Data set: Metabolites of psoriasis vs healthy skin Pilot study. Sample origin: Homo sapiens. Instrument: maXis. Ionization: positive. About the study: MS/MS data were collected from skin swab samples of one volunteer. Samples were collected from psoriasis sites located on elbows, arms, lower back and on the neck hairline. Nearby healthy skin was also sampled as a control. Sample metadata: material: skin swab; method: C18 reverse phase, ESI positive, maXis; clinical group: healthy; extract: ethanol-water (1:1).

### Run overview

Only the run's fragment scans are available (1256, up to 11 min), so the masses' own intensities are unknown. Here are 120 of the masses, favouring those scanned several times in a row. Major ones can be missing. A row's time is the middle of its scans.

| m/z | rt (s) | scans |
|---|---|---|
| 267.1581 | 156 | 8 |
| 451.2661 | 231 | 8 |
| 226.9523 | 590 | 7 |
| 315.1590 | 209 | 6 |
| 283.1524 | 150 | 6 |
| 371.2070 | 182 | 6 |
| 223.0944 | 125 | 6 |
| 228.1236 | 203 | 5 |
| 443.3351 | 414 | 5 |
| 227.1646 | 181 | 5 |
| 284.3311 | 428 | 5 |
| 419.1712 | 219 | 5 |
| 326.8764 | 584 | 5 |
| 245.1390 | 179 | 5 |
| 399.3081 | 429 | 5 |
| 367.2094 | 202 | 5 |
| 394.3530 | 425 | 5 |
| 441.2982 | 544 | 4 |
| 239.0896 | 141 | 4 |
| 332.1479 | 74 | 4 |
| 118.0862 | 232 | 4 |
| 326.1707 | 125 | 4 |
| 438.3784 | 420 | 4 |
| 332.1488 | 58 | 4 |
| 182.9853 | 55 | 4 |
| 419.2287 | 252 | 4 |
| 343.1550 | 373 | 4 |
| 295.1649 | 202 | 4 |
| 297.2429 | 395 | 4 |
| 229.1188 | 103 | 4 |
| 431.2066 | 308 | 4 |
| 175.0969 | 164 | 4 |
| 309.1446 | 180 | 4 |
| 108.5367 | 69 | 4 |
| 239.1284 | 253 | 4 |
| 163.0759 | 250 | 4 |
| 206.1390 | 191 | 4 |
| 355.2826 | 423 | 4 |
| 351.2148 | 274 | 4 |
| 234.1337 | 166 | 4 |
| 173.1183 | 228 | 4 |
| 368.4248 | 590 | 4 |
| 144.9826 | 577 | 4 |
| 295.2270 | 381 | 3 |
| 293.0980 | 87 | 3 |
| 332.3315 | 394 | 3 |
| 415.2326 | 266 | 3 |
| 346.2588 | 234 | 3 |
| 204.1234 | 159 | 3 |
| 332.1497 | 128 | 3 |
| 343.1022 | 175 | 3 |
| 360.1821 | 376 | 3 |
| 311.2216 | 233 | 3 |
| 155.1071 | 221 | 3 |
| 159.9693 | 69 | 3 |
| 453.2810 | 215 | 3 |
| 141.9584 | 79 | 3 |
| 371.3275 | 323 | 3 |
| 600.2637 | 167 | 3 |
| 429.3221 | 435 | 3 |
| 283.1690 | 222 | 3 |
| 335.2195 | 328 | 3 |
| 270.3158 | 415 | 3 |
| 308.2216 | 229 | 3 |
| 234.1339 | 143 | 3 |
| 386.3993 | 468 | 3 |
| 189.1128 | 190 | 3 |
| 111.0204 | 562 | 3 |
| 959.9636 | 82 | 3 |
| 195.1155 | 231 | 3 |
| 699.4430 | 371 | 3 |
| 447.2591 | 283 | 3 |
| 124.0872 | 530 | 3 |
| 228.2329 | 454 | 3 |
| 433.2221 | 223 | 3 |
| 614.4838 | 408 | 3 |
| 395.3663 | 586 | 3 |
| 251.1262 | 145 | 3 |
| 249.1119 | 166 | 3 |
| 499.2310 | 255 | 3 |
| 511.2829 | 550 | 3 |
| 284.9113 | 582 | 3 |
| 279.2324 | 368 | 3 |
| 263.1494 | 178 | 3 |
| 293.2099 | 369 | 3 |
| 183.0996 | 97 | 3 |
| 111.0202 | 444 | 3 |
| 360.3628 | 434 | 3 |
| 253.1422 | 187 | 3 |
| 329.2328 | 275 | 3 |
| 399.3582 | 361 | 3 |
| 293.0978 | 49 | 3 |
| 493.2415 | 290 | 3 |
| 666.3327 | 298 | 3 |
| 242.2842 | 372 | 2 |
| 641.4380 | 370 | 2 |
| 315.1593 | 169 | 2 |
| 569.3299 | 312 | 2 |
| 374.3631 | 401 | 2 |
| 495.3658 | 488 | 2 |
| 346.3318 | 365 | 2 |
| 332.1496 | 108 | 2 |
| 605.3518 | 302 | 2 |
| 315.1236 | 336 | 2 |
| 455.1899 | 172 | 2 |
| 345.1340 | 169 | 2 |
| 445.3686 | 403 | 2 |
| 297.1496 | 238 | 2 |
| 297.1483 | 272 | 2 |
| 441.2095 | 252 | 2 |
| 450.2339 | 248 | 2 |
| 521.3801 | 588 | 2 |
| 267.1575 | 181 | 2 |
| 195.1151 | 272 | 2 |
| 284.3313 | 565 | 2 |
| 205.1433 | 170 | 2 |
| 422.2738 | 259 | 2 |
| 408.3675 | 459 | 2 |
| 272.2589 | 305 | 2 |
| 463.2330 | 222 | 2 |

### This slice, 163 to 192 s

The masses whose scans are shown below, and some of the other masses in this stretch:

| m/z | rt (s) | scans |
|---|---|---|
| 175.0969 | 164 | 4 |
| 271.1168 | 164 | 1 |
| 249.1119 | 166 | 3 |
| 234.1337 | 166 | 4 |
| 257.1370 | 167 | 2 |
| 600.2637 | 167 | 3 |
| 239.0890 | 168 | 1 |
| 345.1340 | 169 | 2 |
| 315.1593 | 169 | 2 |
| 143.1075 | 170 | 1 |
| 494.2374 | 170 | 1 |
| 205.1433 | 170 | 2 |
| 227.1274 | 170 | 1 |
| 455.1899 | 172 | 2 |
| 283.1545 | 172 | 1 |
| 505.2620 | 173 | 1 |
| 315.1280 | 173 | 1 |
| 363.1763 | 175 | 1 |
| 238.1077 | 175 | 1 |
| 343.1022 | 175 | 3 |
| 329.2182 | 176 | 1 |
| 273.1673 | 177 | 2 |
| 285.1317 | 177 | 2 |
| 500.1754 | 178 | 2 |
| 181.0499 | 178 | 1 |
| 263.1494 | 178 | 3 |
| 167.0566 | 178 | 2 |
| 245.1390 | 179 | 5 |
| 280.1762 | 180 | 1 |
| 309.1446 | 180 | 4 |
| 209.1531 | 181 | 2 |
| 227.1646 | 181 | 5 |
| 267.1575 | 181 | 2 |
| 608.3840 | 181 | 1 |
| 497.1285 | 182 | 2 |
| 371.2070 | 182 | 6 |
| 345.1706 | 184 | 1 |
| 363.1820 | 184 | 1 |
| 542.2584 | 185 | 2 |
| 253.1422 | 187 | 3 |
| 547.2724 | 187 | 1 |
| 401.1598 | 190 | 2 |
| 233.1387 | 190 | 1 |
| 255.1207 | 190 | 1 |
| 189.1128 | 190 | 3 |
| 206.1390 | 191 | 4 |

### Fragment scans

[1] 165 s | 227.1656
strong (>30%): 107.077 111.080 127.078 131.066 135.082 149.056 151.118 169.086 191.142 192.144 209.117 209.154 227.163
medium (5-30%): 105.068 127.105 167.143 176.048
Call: The ion is C13H23O3+. A better scan would help confirm this.

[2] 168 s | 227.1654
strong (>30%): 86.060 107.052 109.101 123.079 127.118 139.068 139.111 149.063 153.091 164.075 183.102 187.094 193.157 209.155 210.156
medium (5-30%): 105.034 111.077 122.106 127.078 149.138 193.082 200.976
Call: The ion is C13H23O3+. A better scan would help confirm this. Much of the strong signal is not assigned to this ion.

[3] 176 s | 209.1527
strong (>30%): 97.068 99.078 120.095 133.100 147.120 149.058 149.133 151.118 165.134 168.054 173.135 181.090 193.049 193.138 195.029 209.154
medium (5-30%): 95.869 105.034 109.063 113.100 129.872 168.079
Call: Ion formula probably C13H21O2+. A better scan would help confirm this. Much of the strong signal is not assigned to this ion.

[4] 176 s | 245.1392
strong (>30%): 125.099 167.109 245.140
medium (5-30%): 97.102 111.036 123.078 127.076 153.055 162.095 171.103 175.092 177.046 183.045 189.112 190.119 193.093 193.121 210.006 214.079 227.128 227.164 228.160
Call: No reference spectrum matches. No formula scored well. Mass differences fit H2O to 227.128. Small ions: 127.076 C7H11O2+, 97.102 C7H13+.

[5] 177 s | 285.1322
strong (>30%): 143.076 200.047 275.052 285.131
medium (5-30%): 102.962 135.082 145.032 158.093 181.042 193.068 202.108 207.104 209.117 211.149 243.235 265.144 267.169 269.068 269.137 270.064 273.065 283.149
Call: Ion formula probably C12H22NaO6+. Another ion of the same compound would help confirm this. Much of the strong signal is not assigned to this ion.

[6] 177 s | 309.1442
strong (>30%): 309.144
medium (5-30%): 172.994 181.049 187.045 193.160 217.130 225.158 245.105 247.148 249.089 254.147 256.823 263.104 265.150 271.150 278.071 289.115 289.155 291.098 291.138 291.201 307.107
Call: Ion formula probably C15H21N2O5+. This spectrum alone may not be enough to confirm it.

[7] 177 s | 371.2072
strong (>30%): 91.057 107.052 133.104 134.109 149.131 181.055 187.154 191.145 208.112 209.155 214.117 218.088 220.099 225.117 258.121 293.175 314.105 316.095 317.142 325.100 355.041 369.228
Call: Ion formula probably C19H31O7+. A better scan would help confirm this. Much of the strong signal is not assigned to this ion.

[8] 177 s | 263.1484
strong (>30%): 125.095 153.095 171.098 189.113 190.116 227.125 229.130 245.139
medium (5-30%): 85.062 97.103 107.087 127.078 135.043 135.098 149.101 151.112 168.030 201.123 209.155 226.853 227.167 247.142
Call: Ion formula probably C12H23O6+. A better scan would help confirm this. Much of the strong signal is not assigned to this ion.

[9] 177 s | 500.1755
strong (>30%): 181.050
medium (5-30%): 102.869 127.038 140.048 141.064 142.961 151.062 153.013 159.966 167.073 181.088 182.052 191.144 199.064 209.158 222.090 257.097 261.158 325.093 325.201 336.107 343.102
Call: Ion formula probably C22H30NO12+.
Ranked candidates for C22H26O12 [M+NH4]+: 4-Hydroxy-2-methoxyphenol 1-O-(6-O-syringoyl)glucoside, COc1cc(O)ccc1OC1OC(COC(=O)c2cc(OC)c(O)c(OC)c2)C(O)C(O)C1O: 0.29 | COc1cc(OC2OC(COC(=O)c3cc(OC)c(O)c(OC)c3)C(O)C(O)C2O)ccc1O: 0.06 | COc1ccc(OC2OC(COC(=O)c3cc(OC)c(O)c(OC)c3)C(O)C(O)C2O)c(O)c1: 0.04 | none of these: 0.61
Peak assignments: 127.038: C6H7O3+ | 181.050: C9H9O4+ | 181.088: C13H11N+• | 199.064: C12H9NO2+• | 222.090: C15H12NO+ | 257.097: C19H13O+ | 336.107: C16H18NO7+ | 343.102: C15H19O9+

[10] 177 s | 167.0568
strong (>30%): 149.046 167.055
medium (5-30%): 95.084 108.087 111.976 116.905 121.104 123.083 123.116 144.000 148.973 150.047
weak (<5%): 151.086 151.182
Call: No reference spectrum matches. No formula scored well. Mass differences fit H2O to 149.046.

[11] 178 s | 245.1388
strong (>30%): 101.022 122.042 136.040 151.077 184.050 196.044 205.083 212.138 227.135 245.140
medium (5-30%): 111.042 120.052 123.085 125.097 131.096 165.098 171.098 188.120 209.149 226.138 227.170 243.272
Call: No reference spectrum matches. No formula scored well. Small ions: 125.097 C8H13O+.

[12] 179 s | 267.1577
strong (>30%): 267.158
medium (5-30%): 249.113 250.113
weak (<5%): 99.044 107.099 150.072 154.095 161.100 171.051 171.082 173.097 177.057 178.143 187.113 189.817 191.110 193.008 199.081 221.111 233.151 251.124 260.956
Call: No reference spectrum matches. No formula scored well. Small ions: 99.044 C5H7O2+.

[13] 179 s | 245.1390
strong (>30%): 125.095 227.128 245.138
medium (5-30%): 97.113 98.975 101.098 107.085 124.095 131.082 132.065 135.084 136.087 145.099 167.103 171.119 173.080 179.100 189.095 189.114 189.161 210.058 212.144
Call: Ion formula probably C12H21O5+. Much of the strong signal is not assigned to this ion.

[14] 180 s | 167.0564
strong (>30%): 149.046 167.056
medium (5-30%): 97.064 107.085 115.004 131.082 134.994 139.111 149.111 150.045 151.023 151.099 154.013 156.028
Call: Ion formula probably C6H7N4O2+.

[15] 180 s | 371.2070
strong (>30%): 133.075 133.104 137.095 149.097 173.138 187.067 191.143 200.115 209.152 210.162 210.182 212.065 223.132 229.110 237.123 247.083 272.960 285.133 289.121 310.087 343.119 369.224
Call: Ion formula probably C19H31O7+. Much of the strong signal is not assigned to this ion.

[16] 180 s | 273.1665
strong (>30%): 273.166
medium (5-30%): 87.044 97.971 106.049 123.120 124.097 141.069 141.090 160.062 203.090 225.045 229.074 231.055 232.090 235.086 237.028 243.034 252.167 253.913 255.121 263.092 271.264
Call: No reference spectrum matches. No formula scored well.

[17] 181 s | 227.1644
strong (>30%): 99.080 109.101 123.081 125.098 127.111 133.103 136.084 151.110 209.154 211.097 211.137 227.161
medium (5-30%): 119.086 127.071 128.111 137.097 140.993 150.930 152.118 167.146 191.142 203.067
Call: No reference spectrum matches. No formula scored well. Mass differences fit H2O to 209.154, 2 H2O to 191.142. Small ions: 109.101 C8H13+.

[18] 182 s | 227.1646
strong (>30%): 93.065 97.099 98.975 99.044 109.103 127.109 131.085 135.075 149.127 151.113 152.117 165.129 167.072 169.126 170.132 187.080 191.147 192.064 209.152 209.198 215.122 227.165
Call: Ion formula probably C13H23O3+. Much of the strong signal is not assigned to this ion.

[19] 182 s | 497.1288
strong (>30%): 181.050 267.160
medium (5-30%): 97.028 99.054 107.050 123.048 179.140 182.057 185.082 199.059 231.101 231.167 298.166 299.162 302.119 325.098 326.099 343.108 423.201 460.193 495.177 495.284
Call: Ion formula probably C22H25O13+.

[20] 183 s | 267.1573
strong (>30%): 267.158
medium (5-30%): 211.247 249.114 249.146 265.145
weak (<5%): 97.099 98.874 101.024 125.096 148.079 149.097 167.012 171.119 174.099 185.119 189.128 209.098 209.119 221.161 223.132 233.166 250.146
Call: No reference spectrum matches. No formula scored well. Mass differences fit H2O to 249.146. Small ions: 125.096 C8H13O+.

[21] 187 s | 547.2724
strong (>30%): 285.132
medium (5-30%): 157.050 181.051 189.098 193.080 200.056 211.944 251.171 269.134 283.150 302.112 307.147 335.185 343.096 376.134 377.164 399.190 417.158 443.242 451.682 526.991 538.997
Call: Ion formula probably C24H44NaO12+. Another ion of the same compound would help confirm this.

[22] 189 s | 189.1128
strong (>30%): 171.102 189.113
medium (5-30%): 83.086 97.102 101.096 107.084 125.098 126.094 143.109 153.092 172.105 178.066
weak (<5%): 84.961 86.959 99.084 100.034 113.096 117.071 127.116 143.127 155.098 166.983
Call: Likely formula C9H16O4 ([M+H]+, ion C9H17O4+).
Ranked candidates for C9H16O4 [M+H]+: Azelaic acid, O=C(O)CCCCCCCC(=O)O: 0.32 | none of these: 0.68
Peak assignments: 83.086: C6H11+ | 97.102: C7H13+ | 101.096: C6H13O+ | 113.096: C7H13O+ | 153.092: C9H13O2+ | 171.102: C9H15O3+ | 189.113: C9H17O4+ precursor

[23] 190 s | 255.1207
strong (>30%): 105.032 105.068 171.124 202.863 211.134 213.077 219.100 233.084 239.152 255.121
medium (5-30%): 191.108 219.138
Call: The ion is C11H20NaO5+. Another ion of the same compound would help confirm this.

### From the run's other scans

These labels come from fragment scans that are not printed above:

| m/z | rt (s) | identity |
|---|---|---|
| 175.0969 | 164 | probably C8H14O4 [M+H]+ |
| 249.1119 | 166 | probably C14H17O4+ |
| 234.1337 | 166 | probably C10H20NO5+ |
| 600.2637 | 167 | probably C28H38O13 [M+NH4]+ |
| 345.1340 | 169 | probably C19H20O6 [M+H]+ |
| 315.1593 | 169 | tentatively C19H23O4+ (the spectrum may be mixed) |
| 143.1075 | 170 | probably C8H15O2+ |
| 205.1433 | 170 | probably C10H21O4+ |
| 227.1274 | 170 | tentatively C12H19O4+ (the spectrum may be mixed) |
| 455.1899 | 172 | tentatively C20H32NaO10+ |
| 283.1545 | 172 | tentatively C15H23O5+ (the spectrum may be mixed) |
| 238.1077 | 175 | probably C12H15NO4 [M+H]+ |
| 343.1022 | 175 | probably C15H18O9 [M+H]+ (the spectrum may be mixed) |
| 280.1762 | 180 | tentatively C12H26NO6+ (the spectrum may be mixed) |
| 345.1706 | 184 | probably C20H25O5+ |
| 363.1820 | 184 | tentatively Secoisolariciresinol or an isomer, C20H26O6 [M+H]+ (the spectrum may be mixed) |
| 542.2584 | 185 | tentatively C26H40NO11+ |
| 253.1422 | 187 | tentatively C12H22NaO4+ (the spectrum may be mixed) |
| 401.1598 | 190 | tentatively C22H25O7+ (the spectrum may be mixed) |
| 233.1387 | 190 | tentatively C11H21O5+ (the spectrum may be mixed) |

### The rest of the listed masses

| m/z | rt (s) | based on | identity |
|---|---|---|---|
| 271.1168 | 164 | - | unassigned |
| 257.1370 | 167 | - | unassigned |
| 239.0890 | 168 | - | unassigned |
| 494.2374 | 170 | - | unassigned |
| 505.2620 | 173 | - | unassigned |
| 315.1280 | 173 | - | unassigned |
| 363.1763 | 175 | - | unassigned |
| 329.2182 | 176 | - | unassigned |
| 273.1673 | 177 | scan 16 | unassigned |
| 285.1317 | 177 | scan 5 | tentatively C12H22NaO6+ (the spectrum may be mixed) |
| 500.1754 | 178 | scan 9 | tentatively C22H30NO12+ |
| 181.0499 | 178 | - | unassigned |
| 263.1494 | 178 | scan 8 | tentatively C12H23O6+ (the spectrum may be mixed) |
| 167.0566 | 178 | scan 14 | tentatively C6H7N4O2+ |
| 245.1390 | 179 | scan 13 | tentatively C12H21O5+ (the spectrum may be mixed) |
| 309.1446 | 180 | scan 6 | tentatively C15H21N2O5+ |
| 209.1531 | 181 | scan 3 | tentatively C13H21O2+ (the spectrum may be mixed) |
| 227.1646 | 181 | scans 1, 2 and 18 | probably C13H23O3+ |
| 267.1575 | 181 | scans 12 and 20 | unassigned |
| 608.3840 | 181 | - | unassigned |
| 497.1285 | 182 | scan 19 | tentatively C22H25O13+ |
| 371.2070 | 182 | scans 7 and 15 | tentatively C19H31O7+ (the spectrum may be mixed) |
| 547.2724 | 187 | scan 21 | tentatively C24H44NaO12+ |
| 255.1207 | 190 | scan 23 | probably C11H20NaO5+ |
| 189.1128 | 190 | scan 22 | probably C9H16O4 [M+H]+ |
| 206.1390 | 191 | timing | probably [M+NH4]+ of the molecule that gives 189.1128 (C9H16O4) |

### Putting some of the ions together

- At 190 s, 2 masses probably come from one molecule, C9H16O4: 189.1128 [M+H]+ and 206.1390 [M+NH4]+.